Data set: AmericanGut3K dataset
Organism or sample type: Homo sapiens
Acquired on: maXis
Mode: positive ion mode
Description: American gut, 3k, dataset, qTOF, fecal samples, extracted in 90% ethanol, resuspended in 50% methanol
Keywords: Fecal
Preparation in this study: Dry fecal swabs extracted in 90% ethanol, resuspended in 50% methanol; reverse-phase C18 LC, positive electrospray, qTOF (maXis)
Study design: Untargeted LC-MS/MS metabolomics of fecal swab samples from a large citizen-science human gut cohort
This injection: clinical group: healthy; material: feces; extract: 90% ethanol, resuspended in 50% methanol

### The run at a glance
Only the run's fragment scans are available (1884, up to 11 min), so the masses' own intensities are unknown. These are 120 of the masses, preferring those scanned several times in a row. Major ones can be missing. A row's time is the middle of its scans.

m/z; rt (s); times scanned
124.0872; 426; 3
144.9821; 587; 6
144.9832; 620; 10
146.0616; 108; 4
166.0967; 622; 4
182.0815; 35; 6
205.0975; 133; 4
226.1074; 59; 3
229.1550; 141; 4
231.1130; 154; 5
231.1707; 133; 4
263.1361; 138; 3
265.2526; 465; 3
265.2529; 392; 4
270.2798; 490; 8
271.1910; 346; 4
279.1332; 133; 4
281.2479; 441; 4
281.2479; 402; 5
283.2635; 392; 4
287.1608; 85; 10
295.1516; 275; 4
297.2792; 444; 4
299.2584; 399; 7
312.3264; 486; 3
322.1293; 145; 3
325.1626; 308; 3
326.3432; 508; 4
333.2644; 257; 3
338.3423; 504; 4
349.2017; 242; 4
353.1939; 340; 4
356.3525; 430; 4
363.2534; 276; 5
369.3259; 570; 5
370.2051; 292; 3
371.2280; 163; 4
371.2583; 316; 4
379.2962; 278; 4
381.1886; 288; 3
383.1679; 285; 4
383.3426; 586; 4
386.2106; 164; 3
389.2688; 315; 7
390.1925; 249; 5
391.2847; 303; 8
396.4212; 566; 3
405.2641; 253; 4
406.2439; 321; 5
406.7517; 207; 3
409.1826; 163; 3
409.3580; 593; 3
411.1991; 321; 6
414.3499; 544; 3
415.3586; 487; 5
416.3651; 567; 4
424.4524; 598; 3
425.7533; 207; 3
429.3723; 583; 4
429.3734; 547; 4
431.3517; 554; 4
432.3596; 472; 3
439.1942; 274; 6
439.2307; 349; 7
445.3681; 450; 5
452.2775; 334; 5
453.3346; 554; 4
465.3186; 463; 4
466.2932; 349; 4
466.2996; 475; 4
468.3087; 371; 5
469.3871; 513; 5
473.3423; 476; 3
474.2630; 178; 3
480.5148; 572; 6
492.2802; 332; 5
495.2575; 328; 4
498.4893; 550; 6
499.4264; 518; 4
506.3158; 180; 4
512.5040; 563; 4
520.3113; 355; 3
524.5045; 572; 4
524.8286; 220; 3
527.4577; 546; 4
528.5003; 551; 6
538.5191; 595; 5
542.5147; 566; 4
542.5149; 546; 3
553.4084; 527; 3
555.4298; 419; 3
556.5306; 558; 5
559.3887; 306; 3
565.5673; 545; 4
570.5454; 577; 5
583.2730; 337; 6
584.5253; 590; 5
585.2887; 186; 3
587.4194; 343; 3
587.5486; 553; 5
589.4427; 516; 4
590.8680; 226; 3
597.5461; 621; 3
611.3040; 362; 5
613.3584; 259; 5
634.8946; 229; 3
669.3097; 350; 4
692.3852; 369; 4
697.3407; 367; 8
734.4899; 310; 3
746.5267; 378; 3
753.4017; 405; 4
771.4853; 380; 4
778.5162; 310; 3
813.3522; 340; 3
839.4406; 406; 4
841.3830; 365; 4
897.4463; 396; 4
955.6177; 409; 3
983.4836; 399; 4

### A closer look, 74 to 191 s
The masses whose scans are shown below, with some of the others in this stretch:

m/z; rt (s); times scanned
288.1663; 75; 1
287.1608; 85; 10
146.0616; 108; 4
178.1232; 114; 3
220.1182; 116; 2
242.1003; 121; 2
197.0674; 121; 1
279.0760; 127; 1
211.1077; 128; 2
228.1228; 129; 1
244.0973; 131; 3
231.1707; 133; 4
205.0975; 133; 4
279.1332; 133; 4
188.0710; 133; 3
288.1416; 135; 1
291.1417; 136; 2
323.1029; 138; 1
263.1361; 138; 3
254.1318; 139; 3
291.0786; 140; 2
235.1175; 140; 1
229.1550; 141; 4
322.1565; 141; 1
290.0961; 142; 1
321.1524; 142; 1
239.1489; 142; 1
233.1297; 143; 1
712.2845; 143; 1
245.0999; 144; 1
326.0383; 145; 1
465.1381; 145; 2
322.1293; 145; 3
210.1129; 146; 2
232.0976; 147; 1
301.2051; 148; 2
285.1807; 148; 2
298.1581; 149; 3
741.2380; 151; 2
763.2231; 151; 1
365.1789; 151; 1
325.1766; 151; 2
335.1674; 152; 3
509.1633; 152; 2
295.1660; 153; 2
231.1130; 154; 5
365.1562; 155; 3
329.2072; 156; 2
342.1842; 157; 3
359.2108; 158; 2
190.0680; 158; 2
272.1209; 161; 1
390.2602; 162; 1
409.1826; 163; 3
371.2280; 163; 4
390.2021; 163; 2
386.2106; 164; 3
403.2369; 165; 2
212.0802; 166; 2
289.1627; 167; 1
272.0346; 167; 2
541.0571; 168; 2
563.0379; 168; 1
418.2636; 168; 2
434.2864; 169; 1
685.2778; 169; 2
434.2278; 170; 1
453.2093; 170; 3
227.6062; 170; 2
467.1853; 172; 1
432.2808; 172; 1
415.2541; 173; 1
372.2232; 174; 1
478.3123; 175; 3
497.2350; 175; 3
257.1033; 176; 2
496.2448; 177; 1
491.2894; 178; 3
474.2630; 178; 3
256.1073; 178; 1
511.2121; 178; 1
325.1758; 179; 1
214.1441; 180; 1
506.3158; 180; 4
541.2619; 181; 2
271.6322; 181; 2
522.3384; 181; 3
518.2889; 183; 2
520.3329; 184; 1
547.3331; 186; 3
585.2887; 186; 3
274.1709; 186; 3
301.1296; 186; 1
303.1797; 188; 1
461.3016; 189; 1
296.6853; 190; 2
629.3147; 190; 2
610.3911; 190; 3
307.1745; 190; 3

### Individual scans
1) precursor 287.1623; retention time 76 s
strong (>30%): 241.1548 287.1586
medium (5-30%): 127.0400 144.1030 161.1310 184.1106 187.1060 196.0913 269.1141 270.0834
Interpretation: No confident formula. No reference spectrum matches.

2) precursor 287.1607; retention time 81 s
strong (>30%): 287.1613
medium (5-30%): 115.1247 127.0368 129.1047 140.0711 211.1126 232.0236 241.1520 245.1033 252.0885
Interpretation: Ion formula probably C13H23N2O5+. A better scan would help confirm this.

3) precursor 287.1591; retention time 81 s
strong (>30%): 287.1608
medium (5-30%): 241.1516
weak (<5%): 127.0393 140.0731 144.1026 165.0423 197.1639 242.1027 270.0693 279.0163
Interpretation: Neutral losses: C2H7N to 242.1027. Fragments with one fitting formula: 144.1026 C7H14NO2+, 127.0393 C6H7O3+. No confident formula. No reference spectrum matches.

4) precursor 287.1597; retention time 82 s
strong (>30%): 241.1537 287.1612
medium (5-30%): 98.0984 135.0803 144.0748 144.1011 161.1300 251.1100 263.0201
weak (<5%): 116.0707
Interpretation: Ion formula probably C13H23N2O5+. A better scan would help confirm this.

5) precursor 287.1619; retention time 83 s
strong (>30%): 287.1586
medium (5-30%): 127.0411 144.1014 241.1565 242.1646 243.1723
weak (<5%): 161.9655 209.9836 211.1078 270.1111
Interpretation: Neutral losses: CO2 to 243.1723, CH2O2 to 241.1565. No confident formula. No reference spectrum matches.

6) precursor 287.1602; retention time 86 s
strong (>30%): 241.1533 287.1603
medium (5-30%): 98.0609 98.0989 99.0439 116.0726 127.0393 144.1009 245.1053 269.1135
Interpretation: Ion formula probably C13H23N2O5+.

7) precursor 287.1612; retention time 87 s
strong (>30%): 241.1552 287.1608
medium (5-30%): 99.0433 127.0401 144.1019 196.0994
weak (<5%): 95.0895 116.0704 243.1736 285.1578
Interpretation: Ion formula probably C13H23N2O5+. A better scan would help confirm this.
Fragment ions: 287.1608 precursor | 241.1552 C12H21N2O3+ | 196.0994 C13H12N2+• | 144.1019 C7H14NO2+ | 127.0401 C6H7O3+ | 116.0704 C5H10NO2+

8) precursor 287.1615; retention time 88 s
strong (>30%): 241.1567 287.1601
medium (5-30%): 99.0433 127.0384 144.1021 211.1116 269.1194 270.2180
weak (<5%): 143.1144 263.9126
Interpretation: Ion formula probably C13H23N2O5+. A better scan would help confirm this.

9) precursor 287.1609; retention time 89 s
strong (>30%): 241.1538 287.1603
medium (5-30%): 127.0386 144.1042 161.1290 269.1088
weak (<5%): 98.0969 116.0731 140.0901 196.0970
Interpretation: Ion formula probably C13H23N2O5+. A better scan would help confirm this.

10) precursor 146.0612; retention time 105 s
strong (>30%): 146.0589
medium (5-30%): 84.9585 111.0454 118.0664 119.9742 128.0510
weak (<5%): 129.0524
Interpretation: Neutral losses: H2O to 128.0510, CO to 118.0664. No confident formula. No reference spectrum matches.

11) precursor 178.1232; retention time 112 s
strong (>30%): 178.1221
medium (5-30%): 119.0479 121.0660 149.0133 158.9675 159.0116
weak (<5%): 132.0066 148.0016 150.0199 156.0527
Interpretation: The ion is C11H16NO+. A better scan would help confirm this.

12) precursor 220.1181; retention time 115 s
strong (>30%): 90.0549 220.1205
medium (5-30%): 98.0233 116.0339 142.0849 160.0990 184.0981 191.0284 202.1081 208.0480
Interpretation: Neutral losses: H2O to 202.1081, 2 H2O to 184.0981. Fragments with one fitting formula: 90.0549 C3H8NO2+. Candidate ion formulas, none certain: C9H18NO5+ 0.35. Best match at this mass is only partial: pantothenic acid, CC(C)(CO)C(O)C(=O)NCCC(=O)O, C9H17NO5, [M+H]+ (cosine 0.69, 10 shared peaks).

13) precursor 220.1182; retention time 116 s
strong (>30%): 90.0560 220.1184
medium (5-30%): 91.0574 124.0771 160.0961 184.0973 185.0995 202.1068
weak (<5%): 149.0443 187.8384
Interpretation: [M+H]+ of C9H17NO5; best candidate, uncertain: pantothenic acid, CC(C)(CO)C(O)C(=O)NCCC(=O)O.
Candidates for C9H17NO5 [M+H]+, with the chance of each: pantothenic acid, CC(C)(CO)C(O)C(=O)NCCC(=O)O: 56% | not listed: 44%
Fragment ions: 220.1184 precursor | 184.0973 C9H14NO3+ | 149.0443 C5H9O5+ | 90.0560 C3H8NO2+

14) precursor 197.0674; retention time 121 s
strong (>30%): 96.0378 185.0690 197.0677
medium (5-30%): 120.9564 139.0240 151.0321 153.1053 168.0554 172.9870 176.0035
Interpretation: The ion is C7H9N4O3+. A better scan would help confirm this.

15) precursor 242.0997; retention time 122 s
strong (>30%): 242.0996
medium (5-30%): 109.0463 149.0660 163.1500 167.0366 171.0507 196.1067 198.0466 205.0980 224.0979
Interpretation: The ion is C9H17NNaO5+. This ion alone may not settle the call.

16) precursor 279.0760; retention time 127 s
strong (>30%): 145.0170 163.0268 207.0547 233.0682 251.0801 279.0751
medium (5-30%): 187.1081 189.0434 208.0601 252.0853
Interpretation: No confident formula. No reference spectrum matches.

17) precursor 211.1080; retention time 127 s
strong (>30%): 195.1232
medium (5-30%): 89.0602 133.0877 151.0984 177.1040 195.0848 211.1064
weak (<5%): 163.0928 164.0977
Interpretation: Ion formula probably C10H15N2O3+. A better scan would help confirm this. Much of the strong signal is not assigned to this ion.

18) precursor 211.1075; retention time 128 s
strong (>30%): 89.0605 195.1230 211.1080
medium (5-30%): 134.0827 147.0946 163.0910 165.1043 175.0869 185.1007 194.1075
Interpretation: Ion formula probably C10H15N2O3+. A better scan would help confirm this.

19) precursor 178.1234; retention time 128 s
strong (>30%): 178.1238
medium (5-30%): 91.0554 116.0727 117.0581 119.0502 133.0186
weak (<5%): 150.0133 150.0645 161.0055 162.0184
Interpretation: The ion is C11H16NO+. A better scan would help confirm this.
Candidates for C11H16NO [M]+, with the chance of each: trimethyl(phenacyl)azanium, C[N+](C)(C)CC(=O)c1ccccc1: 13% | [(E)-2-(4-hydroxyphenyl)ethenyl]-trimethylazanium, C[N+](C)(C)C=Cc1ccc(O)cc1: 5% | not listed: 82%
Fragment ions: 178.1238 precursor | 119.0502 C8H7O+ | 117.0581 C8H7N+• | 91.0554 C7H7+

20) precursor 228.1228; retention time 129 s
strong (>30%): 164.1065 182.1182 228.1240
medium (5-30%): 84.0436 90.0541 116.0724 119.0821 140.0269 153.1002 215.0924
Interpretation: Ion formula probably C11H18NO4+.

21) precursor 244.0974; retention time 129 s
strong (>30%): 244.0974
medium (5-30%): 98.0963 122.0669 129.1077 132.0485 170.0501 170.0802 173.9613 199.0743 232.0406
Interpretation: Ion formula probably C14H14NO3+. A better scan would help confirm this.

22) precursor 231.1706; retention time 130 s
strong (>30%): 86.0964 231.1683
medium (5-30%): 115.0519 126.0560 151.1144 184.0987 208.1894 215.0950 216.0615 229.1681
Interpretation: Likely formula C11H22N2O3 ([M+H]+, ion C11H23N2O3+). Class: Carboxylic acids and derivatives.
Candidates for C11H22N2O3 [M+H]+, with the chance of each: Leucylvaline, CC(C)CC(N)C(=O)NC(C(=O)O)C(C)C: 14% | not listed: 86%
Fragment ions: 231.1683 precursor | 126.0560 C6H8NO2+ | 86.0964 C5H12N+

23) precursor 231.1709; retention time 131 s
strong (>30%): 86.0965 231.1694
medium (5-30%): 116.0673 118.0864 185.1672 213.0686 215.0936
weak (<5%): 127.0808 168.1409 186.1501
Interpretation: Fragments with one fitting formula: 118.0864 C5H12NO2+, 86.0965 C5H12N+. Often a marker: 86.0965 (leucine or isoleucine immonium); isomers are possible. Candidate ion formulas, none certain: C11H23N2O3+ 0.42. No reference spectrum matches.

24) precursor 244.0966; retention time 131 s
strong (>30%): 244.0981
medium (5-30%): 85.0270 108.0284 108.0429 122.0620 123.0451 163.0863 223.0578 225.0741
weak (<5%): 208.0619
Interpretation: Ion formula probably C14H14NO3+. A better scan would help confirm this.

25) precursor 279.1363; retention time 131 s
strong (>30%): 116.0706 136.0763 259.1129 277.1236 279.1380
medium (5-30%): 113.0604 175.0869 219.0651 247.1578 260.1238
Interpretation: Fragments with one fitting formula: 136.0763 C8H10NO+, 116.0706 C5H10NO2+, 113.0604 C6H9O2+. Often a marker: 136.0763 (tyrosine immonium); isomers are possible. No confident formula. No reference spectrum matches.

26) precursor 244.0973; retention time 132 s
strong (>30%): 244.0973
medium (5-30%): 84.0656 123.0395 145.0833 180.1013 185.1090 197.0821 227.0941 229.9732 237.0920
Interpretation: Ion formula probably C14H14NO3+. A better scan would help confirm this.

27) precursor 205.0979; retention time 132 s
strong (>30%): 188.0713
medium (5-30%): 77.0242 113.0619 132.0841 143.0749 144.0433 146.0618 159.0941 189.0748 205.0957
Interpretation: [M+H]+ of C11H12N2O2, probably Tryptophan, NC(Cc1c[nH]c2ccccc12)C(=O)O. Class: Indoles and derivatives. A better scan would help confirm this.
Candidates for C11H12N2O2 [M+H]+, with the chance of each: Tryptophan, NC(Cc1c[nH]c2ccccc12)C(=O)O: 87% | not listed: 13%
Fragment ions: 205.0957 precursor | 188.0713 C11H10NO2+

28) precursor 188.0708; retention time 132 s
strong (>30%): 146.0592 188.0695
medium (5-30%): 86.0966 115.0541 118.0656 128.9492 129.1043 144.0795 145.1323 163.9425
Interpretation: Elutes with scan 27, and together they fit one molecule, C11H12N2O2, as [M+H]+ there and [M+H-NH3]+ here. Going by this scan only: Fragments with one fitting formula: 118.0656 C8H8N+, 115.0541 C9H7+. No confident formula. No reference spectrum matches.

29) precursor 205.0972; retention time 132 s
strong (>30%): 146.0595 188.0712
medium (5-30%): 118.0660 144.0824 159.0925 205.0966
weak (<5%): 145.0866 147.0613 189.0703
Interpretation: [M+H]+ of C11H12N2O2, probably Tryptophan, NC(Cc1c[nH]c2ccccc12)C(=O)O. Class: Indoles and derivatives. A better scan would help confirm this.
Candidates for C11H12N2O2 [M+H]+, with the chance of each: Tryptophan, NC(Cc1c[nH]c2ccccc12)C(=O)O: 87% | not listed: 13%
Fragment ions: 205.0966 precursor | 188.0712 C11H10NO2+ | 159.0925 C10H11N2+ tryptophan immonium | 146.0595 C9H8NO+ | 118.0660 C8H8N+

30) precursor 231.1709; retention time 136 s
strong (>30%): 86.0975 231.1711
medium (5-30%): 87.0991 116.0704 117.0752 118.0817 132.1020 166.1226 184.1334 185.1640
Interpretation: Likely formula C11H22N2O3 ([M+H]+, ion C11H23N2O3+). Class: Carboxylic acids and derivatives. A better scan would help confirm this.
Candidates for C11H22N2O3 [M+H]+, with the chance of each: Valylleucine, CC(C)CC(NC(=O)C(N)C(C)C)C(=O)O: 7% | ValylIsoleucine, CCC(C)C(NC(=O)C(N)C(C)C)C(=O)O: 6% | Leucylvaline, CC(C)CC(N)C(=O)NC(C(=O)O)C(C)C: 5% | CCCCNCC(=O)NC(C(=O)O)C(C)C: 3% | 2-(5-aminopentanoylamino)-4-methylpentanoic acid, CC(C)CC(NC(=O)CCCCN)C(=O)O: 3% | not listed: 76%
Fragment ions: 231.1711 precursor | 184.1334 C10H18NO2+ | 166.1226 C10H16NO+ | 132.1020 C6H14NO2+ | 116.0704 C5H10NO2+ | 86.0975 C5H12N+

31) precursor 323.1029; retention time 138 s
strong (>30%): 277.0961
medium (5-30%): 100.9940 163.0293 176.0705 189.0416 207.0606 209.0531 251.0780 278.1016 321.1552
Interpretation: Ion formula probably C18H15N2O4+. A better scan would help confirm this.

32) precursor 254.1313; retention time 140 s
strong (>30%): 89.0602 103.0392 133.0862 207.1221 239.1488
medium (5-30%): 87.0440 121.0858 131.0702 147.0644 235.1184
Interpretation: No confident formula. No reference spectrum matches.

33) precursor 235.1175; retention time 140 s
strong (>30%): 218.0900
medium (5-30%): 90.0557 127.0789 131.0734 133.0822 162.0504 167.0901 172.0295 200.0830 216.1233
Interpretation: Ion formula probably C10H19O6+. This ion alone may not settle the call.

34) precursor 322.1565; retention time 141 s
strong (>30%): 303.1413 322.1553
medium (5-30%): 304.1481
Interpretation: Ion formula probably C19H20N3O2+. A better scan would help confirm this.

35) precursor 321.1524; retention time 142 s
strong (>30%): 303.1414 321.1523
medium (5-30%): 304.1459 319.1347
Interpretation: Neutral losses: H2O to 303.1414. Candidate ion formulas, none certain: C18H25O3S+ 0.13. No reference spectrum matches.

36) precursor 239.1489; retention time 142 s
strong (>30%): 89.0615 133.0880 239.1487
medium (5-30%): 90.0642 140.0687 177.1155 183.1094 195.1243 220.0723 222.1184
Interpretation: The ion is C10H23O6+. A better scan would help confirm this. Much of the strong signal is not assigned to this ion.

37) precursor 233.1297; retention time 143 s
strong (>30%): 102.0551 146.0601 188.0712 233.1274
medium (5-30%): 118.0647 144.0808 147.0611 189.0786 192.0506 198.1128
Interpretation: Neutral losses: C2H7N to 188.0712. Fragments with one fitting formula: 144.0808 C10H10N+, 102.0551 C4H8NO2+. No confident formula. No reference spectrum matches.

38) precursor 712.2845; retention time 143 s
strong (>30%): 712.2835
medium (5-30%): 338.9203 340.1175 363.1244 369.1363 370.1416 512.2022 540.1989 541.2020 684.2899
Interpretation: Neutral losses: CO to 684.2899. Candidate ion formulas, none certain: C37H43N3NaO10+ 0.60. Top candidate: [M+Na]+ of C37H43N3O10. Assuming C37H43N3NaO10+: peaks explained: 684.2899 C36H43N3NaO9+, 541.2020 C36H29O5+, 540.1989 C27H30N3O9+, 512.2022 C24H31N3NaO8+, 363.1244 C22H19O5+, 340.1175 C17H19NNaO5+. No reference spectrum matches.

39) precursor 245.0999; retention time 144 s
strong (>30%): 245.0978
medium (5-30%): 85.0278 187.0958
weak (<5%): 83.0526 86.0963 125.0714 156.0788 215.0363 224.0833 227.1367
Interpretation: Fragments with one fitting formula: 125.0714 C6H9N2O+, 86.0963 C5H12N+. Often a marker: 86.0963 (leucine or isoleucine immonium); isomers are possible. No confident formula. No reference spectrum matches.

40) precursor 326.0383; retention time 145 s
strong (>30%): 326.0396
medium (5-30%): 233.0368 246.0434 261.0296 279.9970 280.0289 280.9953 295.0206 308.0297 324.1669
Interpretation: Ion formula probably C11H12N5O3S2+. A better scan would help confirm this.

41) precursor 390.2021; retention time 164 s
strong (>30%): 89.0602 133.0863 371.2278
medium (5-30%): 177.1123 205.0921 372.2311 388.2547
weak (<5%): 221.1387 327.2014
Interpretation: Fragments with one fitting formula: 133.0863 C6H13O3+, 89.0602 C4H9O2+. Often a marker: 133.0863 (polyethylene glycol unit), 89.0602 (polyethylene glycol unit); isomers are possible. No confident formula. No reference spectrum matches.

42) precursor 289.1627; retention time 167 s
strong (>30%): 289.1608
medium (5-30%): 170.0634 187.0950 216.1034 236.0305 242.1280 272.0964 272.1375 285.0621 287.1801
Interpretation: Neutral losses: NH3 to 272.1375. No confident formula. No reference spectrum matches.

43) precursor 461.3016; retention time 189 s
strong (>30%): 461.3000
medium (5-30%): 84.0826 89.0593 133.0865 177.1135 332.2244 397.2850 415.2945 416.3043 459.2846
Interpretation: Ion formula probably C26H41N2O5+.

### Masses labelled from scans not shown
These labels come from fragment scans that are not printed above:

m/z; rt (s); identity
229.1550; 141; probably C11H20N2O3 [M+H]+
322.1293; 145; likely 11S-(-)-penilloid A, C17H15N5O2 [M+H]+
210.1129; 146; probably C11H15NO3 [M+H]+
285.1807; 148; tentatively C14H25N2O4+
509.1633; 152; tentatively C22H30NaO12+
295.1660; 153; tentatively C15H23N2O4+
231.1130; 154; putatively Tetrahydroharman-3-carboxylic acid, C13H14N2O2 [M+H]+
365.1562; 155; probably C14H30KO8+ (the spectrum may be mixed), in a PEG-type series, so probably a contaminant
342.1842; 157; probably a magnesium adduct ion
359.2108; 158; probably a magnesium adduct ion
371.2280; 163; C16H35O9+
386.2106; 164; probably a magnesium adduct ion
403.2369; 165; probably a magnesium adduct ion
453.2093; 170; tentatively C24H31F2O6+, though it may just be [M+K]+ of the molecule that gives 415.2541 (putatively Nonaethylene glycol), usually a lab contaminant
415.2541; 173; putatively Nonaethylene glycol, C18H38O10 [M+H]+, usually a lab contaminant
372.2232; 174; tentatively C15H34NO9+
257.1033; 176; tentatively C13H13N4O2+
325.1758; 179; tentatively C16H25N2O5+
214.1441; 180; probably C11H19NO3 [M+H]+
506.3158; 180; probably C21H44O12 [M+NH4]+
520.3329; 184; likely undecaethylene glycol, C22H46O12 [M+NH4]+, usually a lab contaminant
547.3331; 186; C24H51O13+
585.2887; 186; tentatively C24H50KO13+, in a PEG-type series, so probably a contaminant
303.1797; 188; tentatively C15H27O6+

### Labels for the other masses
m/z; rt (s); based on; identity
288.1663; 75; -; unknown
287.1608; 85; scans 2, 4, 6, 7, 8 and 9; tentatively C13H23N2O5+
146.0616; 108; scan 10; unknown
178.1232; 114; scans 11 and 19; probably C11H16NO+
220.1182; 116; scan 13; tentatively pantothenic acid, C9H17NO5 [M+H]+
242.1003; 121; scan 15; probably C9H17NNaO5+
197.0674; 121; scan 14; probably C7H9N4O3+
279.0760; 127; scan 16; unknown
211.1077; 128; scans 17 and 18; tentatively C10H15N2O3+ (the spectrum may be mixed)
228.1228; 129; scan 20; tentatively C11H18NO4+
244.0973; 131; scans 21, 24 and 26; tentatively C14H14NO3+
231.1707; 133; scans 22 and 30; probably C11H22N2O3 [M+H]+
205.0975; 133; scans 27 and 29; likely Tryptophan, C11H12N2O2 [M+H]+
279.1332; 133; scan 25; unknown
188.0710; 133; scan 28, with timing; probably [M+H-NH3]+ of the molecule that gives 205.0975 (likely Tryptophan)
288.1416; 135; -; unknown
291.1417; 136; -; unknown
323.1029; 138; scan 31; tentatively C18H15N2O4+
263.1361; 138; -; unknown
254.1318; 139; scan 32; unknown
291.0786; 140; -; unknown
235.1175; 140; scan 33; tentatively C10H19O6+
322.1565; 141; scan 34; tentatively C19H20N3O2+
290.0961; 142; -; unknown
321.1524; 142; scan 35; unknown
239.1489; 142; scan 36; probably C10H23O6+ (the spectrum may be mixed)
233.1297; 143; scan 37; unknown
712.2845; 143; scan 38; unknown
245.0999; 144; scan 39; unknown
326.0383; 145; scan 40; tentatively C11H12N5O3S2+
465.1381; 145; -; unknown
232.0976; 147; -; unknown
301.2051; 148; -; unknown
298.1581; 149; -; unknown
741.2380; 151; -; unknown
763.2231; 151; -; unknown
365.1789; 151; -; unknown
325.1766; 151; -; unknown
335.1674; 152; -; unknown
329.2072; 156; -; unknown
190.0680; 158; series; likely an ethoxylated polymer, in a series with steps of C2H4O
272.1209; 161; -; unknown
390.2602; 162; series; likely an ethoxylated polymer, in a series with steps of C2H4O
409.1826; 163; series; likely an ethoxylated polymer, in a series with steps of C2H4O
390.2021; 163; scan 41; unknown
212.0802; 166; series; likely an ethoxylated polymer, in a series with steps of C2H4O
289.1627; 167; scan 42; unknown
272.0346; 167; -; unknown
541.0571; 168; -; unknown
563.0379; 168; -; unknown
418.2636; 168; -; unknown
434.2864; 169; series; likely an ethoxylated polymer, in a series with steps of C2H4O
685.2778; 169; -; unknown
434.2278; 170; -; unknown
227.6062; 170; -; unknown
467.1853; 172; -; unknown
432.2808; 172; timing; probably [M+NH4]+ of the molecule that gives 415.2541 (putatively Nonaethylene glycol), usually a lab contaminant
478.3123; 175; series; likely an ethoxylated polymer, in a series with steps of C2H4O
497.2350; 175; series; likely an ethoxylated polymer, in a series with steps of C2H4O
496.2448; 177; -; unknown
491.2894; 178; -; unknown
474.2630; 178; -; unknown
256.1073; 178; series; likely an ethoxylated polymer, in a series with steps of C2H4O
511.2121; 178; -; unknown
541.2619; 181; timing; probably [M+K]+ of the molecule that gives 520.3329 (likely undecaethylene glycol), usually a lab contaminant
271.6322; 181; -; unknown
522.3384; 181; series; likely an ethoxylated polymer, in a series with steps of C2H4O
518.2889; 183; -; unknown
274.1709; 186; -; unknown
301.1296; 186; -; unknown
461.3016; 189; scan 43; tentatively C26H41N2O5+
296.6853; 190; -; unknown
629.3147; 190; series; likely an ethoxylated polymer, in a series with steps of C2H4O
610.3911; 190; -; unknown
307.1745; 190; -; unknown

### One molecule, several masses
- At 133 s, 2 masses probably come from one molecule, likely Tryptophan (C11H12N2O2): 205.0975 [M+H]+ and 188.0710 [M+H-NH3]+.
- At 173 s, 2 masses probably come from one molecule, putatively Nonaethylene glycol (C18H38O10), usually a lab contaminant: 415.2541 [M+H]+ and 432.2808 [M+NH4]+.
- At 184 s, 2 masses probably come from one molecule, likely undecaethylene glycol (C22H46O12), usually a lab contaminant: 520.3329 [M+NH4]+ and 541.2619 [M+K]+.